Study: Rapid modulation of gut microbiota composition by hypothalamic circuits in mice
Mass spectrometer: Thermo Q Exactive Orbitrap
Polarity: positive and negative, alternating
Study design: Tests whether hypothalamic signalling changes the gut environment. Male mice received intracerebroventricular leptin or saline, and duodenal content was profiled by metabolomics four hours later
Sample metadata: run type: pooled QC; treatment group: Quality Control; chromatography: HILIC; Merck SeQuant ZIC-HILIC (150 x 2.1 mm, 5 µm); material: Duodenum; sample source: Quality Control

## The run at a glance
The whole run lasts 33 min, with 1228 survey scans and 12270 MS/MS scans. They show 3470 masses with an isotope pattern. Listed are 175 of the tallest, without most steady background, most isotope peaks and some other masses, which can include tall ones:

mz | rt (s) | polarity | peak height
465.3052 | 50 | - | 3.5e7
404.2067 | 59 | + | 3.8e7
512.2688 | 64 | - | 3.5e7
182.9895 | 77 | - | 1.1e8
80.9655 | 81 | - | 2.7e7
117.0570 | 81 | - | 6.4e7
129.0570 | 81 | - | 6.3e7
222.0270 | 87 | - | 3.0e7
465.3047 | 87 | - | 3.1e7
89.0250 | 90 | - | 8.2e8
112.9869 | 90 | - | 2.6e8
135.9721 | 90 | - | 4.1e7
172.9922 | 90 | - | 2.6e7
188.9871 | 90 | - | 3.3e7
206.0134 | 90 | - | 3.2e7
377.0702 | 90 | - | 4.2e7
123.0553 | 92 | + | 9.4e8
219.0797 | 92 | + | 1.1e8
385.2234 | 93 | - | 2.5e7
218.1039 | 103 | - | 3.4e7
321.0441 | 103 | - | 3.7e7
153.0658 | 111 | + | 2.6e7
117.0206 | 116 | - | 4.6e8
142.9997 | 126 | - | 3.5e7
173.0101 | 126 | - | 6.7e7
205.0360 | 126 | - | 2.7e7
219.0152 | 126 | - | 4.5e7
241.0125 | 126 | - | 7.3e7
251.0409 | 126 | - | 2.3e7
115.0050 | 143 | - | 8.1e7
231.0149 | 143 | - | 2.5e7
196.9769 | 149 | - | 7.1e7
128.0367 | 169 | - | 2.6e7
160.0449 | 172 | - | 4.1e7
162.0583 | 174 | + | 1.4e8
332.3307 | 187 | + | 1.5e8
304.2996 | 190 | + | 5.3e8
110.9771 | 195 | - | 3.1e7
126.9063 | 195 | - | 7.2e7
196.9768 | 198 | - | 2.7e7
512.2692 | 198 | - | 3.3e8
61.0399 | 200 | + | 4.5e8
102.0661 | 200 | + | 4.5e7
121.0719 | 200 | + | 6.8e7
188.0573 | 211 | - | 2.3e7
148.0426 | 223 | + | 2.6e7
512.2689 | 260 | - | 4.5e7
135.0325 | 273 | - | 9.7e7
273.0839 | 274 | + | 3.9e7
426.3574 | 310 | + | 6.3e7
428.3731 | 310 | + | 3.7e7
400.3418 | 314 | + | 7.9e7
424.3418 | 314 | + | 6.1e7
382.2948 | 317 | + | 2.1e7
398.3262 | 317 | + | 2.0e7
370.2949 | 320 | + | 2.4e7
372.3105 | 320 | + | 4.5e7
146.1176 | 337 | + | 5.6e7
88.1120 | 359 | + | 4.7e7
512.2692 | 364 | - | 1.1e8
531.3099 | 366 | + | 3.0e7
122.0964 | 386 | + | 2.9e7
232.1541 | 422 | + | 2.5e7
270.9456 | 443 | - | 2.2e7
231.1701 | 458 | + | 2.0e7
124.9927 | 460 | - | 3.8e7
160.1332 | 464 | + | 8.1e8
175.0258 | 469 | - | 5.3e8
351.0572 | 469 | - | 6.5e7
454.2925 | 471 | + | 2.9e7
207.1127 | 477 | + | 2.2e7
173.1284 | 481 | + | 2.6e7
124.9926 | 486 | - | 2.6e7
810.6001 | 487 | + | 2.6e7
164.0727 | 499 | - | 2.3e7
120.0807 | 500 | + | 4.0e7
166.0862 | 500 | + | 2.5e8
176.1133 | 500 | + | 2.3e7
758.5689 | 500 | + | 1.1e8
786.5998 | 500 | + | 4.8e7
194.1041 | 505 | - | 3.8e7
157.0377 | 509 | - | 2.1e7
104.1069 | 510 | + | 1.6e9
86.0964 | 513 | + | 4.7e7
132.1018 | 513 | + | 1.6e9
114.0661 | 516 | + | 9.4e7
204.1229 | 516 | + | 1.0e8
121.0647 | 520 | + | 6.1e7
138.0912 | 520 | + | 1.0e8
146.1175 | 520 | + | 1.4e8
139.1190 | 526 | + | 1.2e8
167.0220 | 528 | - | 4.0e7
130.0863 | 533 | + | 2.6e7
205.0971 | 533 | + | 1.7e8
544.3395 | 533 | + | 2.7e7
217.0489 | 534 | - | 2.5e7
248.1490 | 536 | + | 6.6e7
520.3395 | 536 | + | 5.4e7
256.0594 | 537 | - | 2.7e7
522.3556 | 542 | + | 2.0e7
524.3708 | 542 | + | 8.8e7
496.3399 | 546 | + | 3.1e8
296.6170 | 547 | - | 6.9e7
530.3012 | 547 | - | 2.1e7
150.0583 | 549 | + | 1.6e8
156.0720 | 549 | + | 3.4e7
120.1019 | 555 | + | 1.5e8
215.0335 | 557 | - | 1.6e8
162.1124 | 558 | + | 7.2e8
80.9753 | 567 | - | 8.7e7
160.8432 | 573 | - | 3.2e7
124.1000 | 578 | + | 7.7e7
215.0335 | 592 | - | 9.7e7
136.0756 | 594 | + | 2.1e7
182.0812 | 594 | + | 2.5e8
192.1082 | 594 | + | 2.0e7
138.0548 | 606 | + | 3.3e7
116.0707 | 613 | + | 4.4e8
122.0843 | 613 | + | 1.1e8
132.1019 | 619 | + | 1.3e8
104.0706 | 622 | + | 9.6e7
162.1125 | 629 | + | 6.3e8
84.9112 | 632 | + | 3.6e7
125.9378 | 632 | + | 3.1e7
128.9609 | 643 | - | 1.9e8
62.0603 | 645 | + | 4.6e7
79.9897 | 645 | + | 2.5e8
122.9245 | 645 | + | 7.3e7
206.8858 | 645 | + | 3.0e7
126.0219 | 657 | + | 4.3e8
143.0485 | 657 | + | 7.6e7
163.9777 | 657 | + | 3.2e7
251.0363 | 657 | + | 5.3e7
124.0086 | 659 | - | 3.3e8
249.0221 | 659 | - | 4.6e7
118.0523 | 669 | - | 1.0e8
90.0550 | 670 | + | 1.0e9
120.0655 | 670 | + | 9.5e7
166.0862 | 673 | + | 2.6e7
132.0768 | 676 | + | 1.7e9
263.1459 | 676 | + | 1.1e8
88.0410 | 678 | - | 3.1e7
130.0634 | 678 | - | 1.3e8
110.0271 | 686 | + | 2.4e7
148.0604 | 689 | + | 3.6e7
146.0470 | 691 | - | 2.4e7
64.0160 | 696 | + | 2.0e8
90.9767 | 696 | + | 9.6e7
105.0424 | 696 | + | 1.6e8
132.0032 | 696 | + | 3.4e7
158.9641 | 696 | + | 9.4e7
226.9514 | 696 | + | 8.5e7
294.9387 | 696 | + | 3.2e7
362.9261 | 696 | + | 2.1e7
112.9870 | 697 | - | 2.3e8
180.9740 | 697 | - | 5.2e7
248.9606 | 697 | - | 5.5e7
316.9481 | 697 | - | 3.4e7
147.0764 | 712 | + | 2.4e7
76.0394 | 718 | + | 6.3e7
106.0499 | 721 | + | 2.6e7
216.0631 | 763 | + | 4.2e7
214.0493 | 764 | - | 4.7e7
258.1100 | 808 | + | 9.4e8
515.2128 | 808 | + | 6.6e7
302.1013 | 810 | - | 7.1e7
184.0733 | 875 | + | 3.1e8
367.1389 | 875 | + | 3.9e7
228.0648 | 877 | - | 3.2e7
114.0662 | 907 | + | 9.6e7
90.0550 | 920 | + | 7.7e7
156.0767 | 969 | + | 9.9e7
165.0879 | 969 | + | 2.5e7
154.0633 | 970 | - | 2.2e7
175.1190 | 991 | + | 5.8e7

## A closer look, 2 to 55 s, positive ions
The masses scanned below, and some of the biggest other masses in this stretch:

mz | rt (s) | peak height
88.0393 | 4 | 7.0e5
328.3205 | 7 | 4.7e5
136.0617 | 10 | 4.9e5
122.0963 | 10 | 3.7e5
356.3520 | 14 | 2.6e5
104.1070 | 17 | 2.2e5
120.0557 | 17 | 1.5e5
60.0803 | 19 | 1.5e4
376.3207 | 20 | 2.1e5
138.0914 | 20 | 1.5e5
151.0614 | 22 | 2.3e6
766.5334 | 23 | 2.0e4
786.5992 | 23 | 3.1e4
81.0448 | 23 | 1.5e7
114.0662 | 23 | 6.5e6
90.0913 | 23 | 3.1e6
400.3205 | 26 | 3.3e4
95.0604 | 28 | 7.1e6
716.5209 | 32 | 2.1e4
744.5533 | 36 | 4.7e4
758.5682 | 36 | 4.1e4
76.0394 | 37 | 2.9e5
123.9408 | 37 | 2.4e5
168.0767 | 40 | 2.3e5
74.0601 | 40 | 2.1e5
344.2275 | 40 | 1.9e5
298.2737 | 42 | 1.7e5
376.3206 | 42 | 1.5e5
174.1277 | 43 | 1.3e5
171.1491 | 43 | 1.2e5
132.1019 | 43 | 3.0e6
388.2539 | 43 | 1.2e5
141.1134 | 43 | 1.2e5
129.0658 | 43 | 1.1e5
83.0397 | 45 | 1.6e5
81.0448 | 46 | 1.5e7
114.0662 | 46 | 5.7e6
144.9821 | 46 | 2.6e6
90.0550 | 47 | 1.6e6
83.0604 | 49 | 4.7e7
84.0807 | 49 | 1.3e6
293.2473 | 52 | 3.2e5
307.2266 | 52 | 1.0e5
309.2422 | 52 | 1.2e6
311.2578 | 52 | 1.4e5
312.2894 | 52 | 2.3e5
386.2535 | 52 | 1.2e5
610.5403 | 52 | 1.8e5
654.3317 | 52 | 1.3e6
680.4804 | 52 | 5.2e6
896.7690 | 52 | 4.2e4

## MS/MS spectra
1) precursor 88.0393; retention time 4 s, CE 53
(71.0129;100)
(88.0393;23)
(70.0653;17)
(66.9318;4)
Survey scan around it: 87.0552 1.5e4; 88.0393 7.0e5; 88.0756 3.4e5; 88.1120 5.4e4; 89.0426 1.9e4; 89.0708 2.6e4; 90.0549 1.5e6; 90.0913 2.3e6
Composition C3H6NO2+; not identified further. (p = 1.00).
Annotated peaks:
88.0393 C3H6NO2+ (precursor)
71.0129 C3H3O2+ (NH3 lost)

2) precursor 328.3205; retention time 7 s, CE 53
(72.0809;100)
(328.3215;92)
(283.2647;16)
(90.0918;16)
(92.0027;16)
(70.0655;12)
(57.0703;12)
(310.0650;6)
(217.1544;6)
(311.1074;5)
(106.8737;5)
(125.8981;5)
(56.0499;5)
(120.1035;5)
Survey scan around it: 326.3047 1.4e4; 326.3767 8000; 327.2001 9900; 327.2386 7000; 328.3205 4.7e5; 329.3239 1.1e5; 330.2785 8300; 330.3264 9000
Likely formula C20H41NO2 ([M+H]+, ion C20H42NO2+). (p = 0.96).
Chance of each structure for C20H41NO2 [M+H]+:
2-(dimethylamino)ethyl hexadecanoate, CCCCCCCCCCCCCCCC(=O)OCCN(C)C: 16%
1-(dimethylamino)ethyl hexadecanoate, CCCCCCCCCCCCCCCC(=O)OC(C)N(C)C: 9%
not listed: 75%
Annotated peaks:
328.3215 C20H42NO2+ (precursor)
90.0918 C4H12NO+
72.0809 C4H10N+
70.0655 C4H8N+
57.0703 C4H9+
56.0499 C3H6N+

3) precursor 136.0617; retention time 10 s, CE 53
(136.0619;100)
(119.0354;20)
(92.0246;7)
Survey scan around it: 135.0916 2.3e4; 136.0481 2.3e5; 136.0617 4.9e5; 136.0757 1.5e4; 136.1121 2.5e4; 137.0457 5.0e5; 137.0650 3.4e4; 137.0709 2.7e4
Composition C5H6N5+; not identified further. (p = 1.00).
Annotated peaks:
136.0619 C5H6N5+ (precursor)
119.0354 C5H3N4+ (NH3 lost)
92.0246 C4H2N3+ (CH4N2 lost)

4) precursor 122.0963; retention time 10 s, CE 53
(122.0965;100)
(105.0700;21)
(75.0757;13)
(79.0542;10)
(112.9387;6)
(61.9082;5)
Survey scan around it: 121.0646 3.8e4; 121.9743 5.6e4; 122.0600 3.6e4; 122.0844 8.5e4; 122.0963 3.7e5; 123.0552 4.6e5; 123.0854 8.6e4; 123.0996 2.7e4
Composition C8H12N+; not identified further. (p = 1.00).
Annotated peaks:
122.0965 C8H12N+ (precursor)
105.0700 C8H9+ (NH3 lost)
79.0542 C6H7+ (C2H5N lost)

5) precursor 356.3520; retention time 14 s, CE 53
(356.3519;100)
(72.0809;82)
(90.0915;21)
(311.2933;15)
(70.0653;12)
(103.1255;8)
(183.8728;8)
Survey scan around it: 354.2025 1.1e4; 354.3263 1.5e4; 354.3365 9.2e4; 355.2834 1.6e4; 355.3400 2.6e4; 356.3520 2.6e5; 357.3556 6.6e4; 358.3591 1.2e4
Likely formula C22H45NO2 ([M+H]+, ion C22H46NO2+). (p = 0.98). Likely class: Fatty Acyls.
Chance of each structure for C22H45NO2 [M+H]+:
2-(dimethylamino)ethyl octadecanoate, CCCCCCCCCCCCCCCCCC(=O)OCCN(C)C: 28%
1-(dimethylamino)ethyl octadecanoate, CCCCCCCCCCCCCCCCCC(=O)OC(C)N(C)C: 4%
not listed: 68%
Annotated peaks:
356.3519 C22H46NO2+ (precursor)
90.0915 C4H12NO+
72.0809 C4H10N+
70.0653 C4H8N+

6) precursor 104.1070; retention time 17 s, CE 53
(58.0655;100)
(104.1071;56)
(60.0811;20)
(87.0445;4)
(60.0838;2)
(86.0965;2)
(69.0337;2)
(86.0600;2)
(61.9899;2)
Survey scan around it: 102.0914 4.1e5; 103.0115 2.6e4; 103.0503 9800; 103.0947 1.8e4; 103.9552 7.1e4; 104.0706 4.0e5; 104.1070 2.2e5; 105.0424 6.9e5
Composition C5H14NO+; not identified further. (p = 1.00).
Annotated peaks:
104.1071 C5H14NO+ (precursor)
60.0811 C3H10N+ (C2H4O lost)
58.0655 C3H8N+ (C2H6O lost)

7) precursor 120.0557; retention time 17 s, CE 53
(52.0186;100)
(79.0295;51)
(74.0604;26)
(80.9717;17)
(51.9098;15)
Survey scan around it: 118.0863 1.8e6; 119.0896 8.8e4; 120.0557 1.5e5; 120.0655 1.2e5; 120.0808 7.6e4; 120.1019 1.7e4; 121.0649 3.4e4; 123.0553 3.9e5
Composition C6H6N3+; not identified further. (p = 0.99).
Annotated peaks:
79.0295 C4H3N2+ (C2H3N lost)
52.0186 C3H2N+ (C3H4N2 lost)

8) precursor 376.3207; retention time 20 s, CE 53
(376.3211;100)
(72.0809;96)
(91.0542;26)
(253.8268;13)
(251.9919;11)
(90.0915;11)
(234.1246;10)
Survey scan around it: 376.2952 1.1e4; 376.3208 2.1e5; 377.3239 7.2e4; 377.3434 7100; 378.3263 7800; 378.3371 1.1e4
Composition C24H42NO2+; not identified further. (p = 0.99).
Chance of each structure for C24H41NO2 [M+H]+:
CCCCCC=CCC=CCC=CCC=CCCCC(=O)OCCN(C)C: 13%
N-(4-hydroxybutyl)icosa-5,8,11,14-tetraenamide, CCCCCC=CCC=CCC=CCC=CCCCC(=O)NCCCCO: 8%
not listed: 79%
Annotated peaks:
376.3211 C24H42NO2+ (precursor)
91.0542 C7H7+
90.0915 C4H12NO+
72.0809 C4H10N+

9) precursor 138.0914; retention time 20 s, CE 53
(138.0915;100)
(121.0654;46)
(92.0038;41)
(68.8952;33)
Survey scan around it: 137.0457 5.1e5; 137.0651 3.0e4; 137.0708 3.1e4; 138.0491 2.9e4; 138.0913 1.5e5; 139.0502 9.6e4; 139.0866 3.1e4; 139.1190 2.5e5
Composition C8H12NO+; not identified further.

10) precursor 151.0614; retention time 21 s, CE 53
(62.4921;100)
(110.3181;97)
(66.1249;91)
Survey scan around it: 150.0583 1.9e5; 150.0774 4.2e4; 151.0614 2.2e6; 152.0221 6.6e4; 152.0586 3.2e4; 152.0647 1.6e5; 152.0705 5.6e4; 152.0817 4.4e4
Ion formula probably C6H7N4O+. This scan alone may not settle the call. Much of the strong signal is not assigned to this ion.

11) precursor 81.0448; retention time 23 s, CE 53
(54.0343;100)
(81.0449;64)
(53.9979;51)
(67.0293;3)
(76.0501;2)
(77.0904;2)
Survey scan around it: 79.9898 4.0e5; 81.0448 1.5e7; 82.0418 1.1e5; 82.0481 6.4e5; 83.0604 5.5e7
Likely formula C4H4N2 ([M+H]+, ion C4H5N2+). (p = 0.90).
Annotated peaks:
81.0449 C4H5N2+ (precursor)
54.0343 C3H4N+ (HCN lost)

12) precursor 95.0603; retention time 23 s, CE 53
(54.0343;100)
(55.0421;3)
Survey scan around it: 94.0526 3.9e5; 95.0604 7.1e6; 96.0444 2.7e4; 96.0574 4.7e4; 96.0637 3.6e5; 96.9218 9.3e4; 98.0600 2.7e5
Composition C5H7N2+; not identified further. (p = 1.00).
Annotated peaks:
54.0343 C3H4N+ (C2H3N lost)

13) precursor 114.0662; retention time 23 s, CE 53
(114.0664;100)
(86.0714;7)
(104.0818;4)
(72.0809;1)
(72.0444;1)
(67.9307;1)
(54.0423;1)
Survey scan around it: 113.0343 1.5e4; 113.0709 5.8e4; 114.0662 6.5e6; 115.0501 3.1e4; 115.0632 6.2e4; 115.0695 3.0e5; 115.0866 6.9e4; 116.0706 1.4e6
Composition C4H8N3O+; not identified further. (p = 1.00).
Chance of each structure:
Creatinine, Cn1cc(O)nc1N as [M+H]+: 14%
Creatine, CN(CC(=O)O)C(=N)N as [M+H-H2O]+: 12%
not listed: 74%
Annotated peaks:
114.0664 C4H8N3O+ (precursor)
86.0714 C3H8N3+ (CO lost)
72.0444 C3H6NO+ (CH2N2 lost)

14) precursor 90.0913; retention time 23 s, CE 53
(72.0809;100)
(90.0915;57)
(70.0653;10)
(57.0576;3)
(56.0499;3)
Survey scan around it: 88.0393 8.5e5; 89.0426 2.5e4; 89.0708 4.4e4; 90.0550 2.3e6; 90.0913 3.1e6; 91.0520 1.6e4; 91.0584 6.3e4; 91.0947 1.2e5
Composition C4H12NO+; not identified further. (p = 1.00). Likely class: Organonitrogen compounds. May be an in-source fragment.
Annotated peaks:
90.0915 C4H12NO+ (precursor)
72.0809 C4H10N+ (H2O lost)

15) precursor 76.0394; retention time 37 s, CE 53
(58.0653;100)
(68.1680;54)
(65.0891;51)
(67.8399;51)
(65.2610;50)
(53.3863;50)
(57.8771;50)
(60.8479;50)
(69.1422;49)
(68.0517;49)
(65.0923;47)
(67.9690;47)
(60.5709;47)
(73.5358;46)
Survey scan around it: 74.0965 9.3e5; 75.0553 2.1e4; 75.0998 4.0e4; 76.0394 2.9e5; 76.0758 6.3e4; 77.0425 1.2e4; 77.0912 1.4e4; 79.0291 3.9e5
Ion formula probably C2H6NO2+. This scan alone may not settle the call. Much of the strong signal is not assigned to this ion.

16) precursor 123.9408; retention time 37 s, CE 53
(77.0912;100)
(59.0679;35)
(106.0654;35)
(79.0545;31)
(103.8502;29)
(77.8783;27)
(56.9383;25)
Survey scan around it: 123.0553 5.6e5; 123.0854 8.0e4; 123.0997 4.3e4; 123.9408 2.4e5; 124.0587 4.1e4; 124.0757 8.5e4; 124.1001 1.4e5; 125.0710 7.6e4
No formula scored well. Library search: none. The spectrum may be mixed.

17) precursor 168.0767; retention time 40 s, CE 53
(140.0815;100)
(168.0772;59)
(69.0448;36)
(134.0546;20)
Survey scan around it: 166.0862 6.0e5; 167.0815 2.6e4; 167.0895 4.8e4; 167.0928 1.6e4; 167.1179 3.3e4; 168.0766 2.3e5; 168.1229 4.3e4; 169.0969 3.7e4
Likely formula C7H9N3O2 ([M+H]+, ion C7H10N3O2+). (p = 0.75).
Chance of each structure for C7H9N3O2 [M+H]+:
Cc1c(O)nc2n(c1=O)CCN2: 35%
6-amino-3-methyl-1,5-dihydropyrrolo[2,3-b][1,4]oxazin-2-one, CC1Oc2[nH]c(N)cc2NC1=O: 3%
not listed: 62%
Annotated peaks:
168.0772 C7H10N3O2+ (precursor)
140.0815 C6H10N3O+ (CO lost)
69.0448 C3H5N2+ (C4H5NO2 lost)

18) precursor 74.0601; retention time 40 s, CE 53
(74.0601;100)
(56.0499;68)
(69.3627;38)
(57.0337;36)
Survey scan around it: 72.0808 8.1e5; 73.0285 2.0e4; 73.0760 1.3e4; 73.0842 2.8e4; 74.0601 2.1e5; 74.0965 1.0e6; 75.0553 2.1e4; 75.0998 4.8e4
Likely formula C3H7NO ([M+H]+, ion C3H8NO+). (p = 0.89) The spectrum may be mixed.
Chance of each structure for C3H7NO [M+H]+:
Aminoacetone, CC(=O)CN: 22%
Propanamide, CCC(N)=O: 9%
2-aminoprop-2-en-1-ol, C=C(N)CO: 3%
not listed: 66%
Annotated peaks:
74.0601 C3H8NO+ (precursor)
57.0337 C3H5O+ (NH3 lost)
56.0499 C3H6N+ (H2O lost)

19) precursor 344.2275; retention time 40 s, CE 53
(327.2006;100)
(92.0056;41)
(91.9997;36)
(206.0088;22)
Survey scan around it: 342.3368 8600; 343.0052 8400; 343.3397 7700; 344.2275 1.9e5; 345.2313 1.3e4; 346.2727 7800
Composition C14H34NO8+; not identified further. This scan alone may not settle the call.

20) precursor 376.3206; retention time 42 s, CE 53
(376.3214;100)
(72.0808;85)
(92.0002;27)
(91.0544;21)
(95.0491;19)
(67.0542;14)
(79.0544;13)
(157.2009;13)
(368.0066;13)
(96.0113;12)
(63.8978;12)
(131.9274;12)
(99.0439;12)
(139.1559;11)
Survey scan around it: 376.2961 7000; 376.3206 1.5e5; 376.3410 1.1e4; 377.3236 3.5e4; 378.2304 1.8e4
Ion formula probably C24H42NO2+. (p = 0.80).
Chance of each structure for C24H41NO2 [M+H]+:
CCCCCC=CCC=CCC=CCC=CCCCC(=O)OCCN(C)C: 12%
N-(4-hydroxybutyl)icosa-5,8,11,14-tetraenamide, CCCCCC=CCC=CCC=CCC=CCCCC(=O)NCCCCO: 11%
CCCCCCC#CC1CCCC1CC=CCCCC(=O)OCCN(C)C: 5%
not listed: 72%
Annotated peaks:
376.3214 C24H42NO2+ (precursor)
99.0439 C5H7O2+
95.0491 C6H7O+
91.0544 C7H7+
79.0544 C6H7+
72.0808 C4H10N+
67.0542 C5H7+

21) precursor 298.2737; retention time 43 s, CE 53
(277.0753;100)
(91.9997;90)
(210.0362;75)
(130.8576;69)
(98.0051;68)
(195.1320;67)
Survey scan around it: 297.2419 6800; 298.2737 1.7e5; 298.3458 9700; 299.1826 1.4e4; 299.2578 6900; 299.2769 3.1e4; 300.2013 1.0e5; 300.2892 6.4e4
Ion formula probably C18H36NO2+. This scan alone may not settle the call. Much of the strong signal is not assigned to this ion.

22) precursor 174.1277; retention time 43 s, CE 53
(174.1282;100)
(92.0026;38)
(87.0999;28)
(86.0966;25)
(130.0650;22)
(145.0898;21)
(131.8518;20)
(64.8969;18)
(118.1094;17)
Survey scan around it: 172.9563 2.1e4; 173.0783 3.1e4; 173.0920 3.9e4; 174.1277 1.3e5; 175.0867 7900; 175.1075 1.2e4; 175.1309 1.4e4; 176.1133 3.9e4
Composition C12H16N+; not identified further. This scan alone may not settle the call.

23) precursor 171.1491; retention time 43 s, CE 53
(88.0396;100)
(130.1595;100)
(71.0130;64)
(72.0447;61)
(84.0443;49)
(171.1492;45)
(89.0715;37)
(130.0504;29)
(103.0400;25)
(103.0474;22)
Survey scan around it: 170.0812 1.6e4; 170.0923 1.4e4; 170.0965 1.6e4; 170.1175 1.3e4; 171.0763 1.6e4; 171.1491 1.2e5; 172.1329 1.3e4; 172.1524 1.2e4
Composition C9H19N2O+; not identified further. This scan alone may not settle the call. Much of the strong signal is not assigned to this ion.

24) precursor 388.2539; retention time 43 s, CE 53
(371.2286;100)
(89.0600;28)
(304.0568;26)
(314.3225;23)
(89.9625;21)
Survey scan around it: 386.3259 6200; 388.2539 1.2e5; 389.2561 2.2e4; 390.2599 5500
Tentatively Octaethylene glycol, OCCOCCOCCOCCOCCOCCOCCOCCO (C16H34O9, [M+NH4]+). (p = 0.67).
Chance of each structure for C16H34O9 [M+NH4]+:
Octaethylene glycol, OCCOCCOCCOCCOCCOCCOCCOCCO: 67%
not listed: 33%
Annotated peaks:
371.2286 C16H35O9+ (NH3 lost)
89.0600 C4H9O2+

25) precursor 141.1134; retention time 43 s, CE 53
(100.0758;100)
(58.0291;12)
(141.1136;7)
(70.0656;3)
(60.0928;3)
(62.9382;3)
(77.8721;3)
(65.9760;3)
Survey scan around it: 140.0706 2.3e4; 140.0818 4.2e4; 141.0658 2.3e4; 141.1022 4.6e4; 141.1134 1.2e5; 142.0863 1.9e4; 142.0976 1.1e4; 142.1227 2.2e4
Ion formula probably C6H13N4+.

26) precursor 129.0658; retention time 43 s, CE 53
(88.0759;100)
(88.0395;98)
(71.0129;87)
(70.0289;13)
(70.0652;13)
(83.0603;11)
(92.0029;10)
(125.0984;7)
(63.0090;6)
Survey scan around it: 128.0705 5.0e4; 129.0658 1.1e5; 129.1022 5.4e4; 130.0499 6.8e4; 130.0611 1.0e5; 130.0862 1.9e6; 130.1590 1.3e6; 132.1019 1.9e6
Composition C5H9N2O2+; not identified further. (p = 1.00).
Annotated peaks:
88.0395 C3H6NO2+ (C2H3N lost)
83.0603 C4H7N2+ (CH2O2 lost)
71.0129 C3H3O2+ (C2H6N2 lost)
70.0652 C4H8N+ (CHNO2 lost)
70.0289 C3H4NO+ (C2H5NO lost)

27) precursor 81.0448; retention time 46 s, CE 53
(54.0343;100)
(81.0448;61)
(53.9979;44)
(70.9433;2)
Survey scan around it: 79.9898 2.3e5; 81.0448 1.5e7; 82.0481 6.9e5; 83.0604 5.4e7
Likely formula C4H4N2 ([M+H]+, ion C4H5N2+). (p = 0.71).
Chance of each structure for C4H4N2 [M+H]+:
Pyrimidine, c1cncnc1: 37%
Pyrazine, c1cnccn1: 8%
Pyridazine, c1ccnnc1: 4%
not listed: 51%
Annotated peaks:
81.0448 C4H5N2+ (precursor)
54.0343 C3H4N+ (HCN lost)

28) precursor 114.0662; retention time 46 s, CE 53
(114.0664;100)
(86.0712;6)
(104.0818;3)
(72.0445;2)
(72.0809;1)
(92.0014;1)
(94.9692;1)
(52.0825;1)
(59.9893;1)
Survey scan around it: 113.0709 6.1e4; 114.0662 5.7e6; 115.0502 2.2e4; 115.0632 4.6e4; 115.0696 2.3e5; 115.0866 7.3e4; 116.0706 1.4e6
Likely formula C4H7N3O ([M+H]+, ion C4H8N3O+). This scan alone may not settle the call. (p = 0.86).
Chance of each structure:
Creatinine, CN1CC(=O)NC1=N as [M+H]+: 33%
Creatine, CN(CC(=O)O)C(=N)N as [M+H-H2O]+: 13%
not listed: 54%
Annotated peaks:
114.0664 C4H8N3O+ (precursor)
86.0712 C3H8N3+ (CO lost)
72.0445 C3H6NO+ (CH2N2 lost)

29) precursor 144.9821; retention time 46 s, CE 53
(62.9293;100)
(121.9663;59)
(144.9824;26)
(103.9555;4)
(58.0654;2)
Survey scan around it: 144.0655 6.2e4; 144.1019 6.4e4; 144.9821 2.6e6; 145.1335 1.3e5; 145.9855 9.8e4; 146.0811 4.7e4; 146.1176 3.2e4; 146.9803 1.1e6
Reads as inorganic or metal-containing ion. (p = 0.80)

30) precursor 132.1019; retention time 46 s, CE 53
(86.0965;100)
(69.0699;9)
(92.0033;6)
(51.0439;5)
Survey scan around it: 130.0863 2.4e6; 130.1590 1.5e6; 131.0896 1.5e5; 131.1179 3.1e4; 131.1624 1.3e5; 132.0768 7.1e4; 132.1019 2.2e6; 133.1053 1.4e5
Likely formula C6H13NO2 ([M+H]+, ion C6H14NO2+). (p = 0.86).
Chance of each structure for C6H13NO2 [M+H]+:
Leucine, CC(C)CC(N)C(=O)O: 34%
Norleucine, CCCCC(N)C(=O)O: 5%
not listed: 61%
Annotated peaks:
86.0965 C5H12N+ (CH2O2 lost)
69.0699 C5H9+ (CH5NO2 lost)

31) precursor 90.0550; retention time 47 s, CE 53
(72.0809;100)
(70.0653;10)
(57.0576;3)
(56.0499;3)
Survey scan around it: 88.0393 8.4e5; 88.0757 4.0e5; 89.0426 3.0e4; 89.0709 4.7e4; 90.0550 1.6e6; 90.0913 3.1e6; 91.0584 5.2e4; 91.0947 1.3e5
Composition C3H8NO2+; not identified further. Much of the strong signal is not assigned to this ion. The spectrum may be mixed.

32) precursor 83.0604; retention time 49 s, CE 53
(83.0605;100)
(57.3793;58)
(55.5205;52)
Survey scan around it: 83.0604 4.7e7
Composition C4H7N2+; not identified further. This scan alone may not settle the call. Much of the strong signal is not assigned to this ion.

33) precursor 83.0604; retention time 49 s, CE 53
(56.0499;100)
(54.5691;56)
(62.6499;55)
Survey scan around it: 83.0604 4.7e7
Composition C4H7N2+; not identified further. This scan alone may not settle the call. Much of the strong signal is not assigned to this ion.

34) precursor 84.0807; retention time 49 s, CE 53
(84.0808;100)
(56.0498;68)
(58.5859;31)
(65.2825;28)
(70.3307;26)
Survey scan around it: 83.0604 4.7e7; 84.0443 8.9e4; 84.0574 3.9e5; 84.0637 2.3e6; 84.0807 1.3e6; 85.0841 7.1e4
Composition C5H10N+; not identified further. This scan alone may not settle the call. The spectrum may be mixed.

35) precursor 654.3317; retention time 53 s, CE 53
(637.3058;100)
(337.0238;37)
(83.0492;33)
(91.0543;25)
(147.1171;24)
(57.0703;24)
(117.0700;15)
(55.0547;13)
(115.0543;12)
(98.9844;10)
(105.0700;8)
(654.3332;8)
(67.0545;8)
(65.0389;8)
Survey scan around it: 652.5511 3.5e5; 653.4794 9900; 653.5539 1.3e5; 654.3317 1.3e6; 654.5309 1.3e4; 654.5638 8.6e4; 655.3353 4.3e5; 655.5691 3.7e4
Tentatively CC(C)(C)c1ccc(OP2(=O)OCC3(CO2)COP(=O)(Oc2ccc(C(C)(C)C)cc2C(C)(C)C)OC3)c(C(C)(C)C)c1 (C33H50O8P2, [M+NH4]+). (p = 0.61).
Chance of each structure for C33H50O8P2 [M+NH4]+:
CC(C)(C)c1ccc(OP2(=O)OCC3(CO2)COP(=O)(Oc2ccc(C(C)(C)C)cc2C(C)(C)C)OC3)c(C(C)(C)C)c1: 61%
not listed: 39%
Annotated peaks:
654.3332 C33H54NO8P2+ (precursor)
637.3058 C33H51O8P2+ (NH3 lost)
337.0238 C11H15O8P2+
147.1171 C11H15+
117.0700 C9H9+
115.0543 C9H7+
105.0700 C8H9+
98.9844 H4O4P+
91.0543 C7H7+
83.0492 C5H7O+
67.0545 C5H7+
65.0389 C5H5+
57.0703 C4H9+
55.0547 C4H7+

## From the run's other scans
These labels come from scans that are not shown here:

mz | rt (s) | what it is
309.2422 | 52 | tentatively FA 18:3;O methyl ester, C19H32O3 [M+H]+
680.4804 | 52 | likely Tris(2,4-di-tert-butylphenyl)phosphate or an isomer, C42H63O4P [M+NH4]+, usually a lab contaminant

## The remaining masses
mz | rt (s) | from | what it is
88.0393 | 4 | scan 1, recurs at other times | C3H6NO2+ (perhaps background, or a peak's tail)
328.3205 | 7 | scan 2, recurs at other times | probably C20H41NO2 [M+H]+ (perhaps background, or a peak's tail)
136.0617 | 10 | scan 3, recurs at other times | C5H6N5+ (perhaps background, or a peak's tail)
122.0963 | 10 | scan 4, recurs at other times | C8H12N+ (perhaps background, or a peak's tail)
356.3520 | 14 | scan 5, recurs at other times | probably C22H45NO2 [M+H]+ (perhaps background, or a peak's tail)
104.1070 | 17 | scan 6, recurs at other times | C5H14NO+ (perhaps background, or a peak's tail)
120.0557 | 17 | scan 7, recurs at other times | C6H6N3+ (perhaps background, or a peak's tail)
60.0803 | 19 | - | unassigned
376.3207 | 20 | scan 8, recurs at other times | C24H42NO2+ (perhaps background, or a peak's tail)
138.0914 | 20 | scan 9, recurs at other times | probably C8H12NO+ (perhaps background, or a peak's tail)
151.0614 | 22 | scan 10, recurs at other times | tentatively C6H7N4O+ (the spectrum may be mixed) (perhaps background, or a peak's tail)
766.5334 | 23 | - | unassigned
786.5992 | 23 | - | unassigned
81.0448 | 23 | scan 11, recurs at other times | probably C4H4N2 [M+H]+ (perhaps background, or a peak's tail)
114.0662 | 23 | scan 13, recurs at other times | C4H8N3O+ (perhaps background, or a peak's tail)
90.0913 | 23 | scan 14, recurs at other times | C4H12NO+ (perhaps background, or a peak's tail)
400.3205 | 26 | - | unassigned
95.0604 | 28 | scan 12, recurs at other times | C5H7N2+ (perhaps background, or a peak's tail)
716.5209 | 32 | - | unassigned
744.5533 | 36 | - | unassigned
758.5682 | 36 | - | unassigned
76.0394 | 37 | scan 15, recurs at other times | tentatively C2H6NO2+ (the spectrum may be mixed) (perhaps background, or a peak's tail)
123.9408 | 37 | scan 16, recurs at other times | unassigned (perhaps background, or a peak's tail)
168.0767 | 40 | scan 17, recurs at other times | probably C7H9N3O2 [M+H]+ (perhaps background, or a peak's tail)
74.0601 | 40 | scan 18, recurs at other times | probably C3H7NO [M+H]+ (the spectrum may be mixed) (perhaps background, or a peak's tail)
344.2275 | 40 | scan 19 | probably C14H34NO8+
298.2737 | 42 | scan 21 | tentatively C18H36NO2+ (the spectrum may be mixed)
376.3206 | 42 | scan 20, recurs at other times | tentatively C24H42NO2+ (perhaps background, or a peak's tail)
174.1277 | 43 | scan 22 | probably C12H16N+
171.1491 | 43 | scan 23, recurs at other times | probably C9H19N2O+ (the spectrum may be mixed) (perhaps background, or a peak's tail)
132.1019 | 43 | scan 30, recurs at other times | probably C6H13NO2 [M+H]+ (perhaps background, or a peak's tail)
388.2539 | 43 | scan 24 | tentatively Octaethylene glycol, C16H34O9 [M+NH4]+, usually a lab contaminant
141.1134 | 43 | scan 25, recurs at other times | tentatively C6H13N4+ (perhaps background, or a peak's tail)
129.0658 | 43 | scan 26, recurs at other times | C5H9N2O2+ (perhaps background, or a peak's tail)
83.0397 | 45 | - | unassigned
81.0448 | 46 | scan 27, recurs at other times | probably C4H4N2 [M+H]+ (perhaps background, or a peak's tail)
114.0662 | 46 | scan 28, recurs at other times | probably C4H7N3O [M+H]+ (perhaps background, or a peak's tail)
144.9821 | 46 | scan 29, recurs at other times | probably an inorganic or metal-containing ion (perhaps background, or a peak's tail)
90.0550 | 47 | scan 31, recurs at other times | probably C3H8NO2+ (the spectrum may be mixed) (perhaps background, or a peak's tail)
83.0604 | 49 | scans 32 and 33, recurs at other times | probably C4H7N2+ (the spectrum may be mixed) (perhaps background, or a peak's tail)
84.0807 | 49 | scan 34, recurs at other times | probably C5H10N+ (the spectrum may be mixed) (perhaps background, or a peak's tail)
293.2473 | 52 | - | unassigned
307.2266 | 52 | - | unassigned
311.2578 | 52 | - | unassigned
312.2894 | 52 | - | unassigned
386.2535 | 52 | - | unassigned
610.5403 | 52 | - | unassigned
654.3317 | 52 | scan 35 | tentatively CC(C)(C)c1ccc(OP2(=O)OCC3(CO2)COP(=O)(Oc2ccc(C(C)(C)C)cc2C(C)(C)C)OC3)c(C(C)(C)C)c1, C33H50O8P2 [M+NH4]+, usually a lab contaminant
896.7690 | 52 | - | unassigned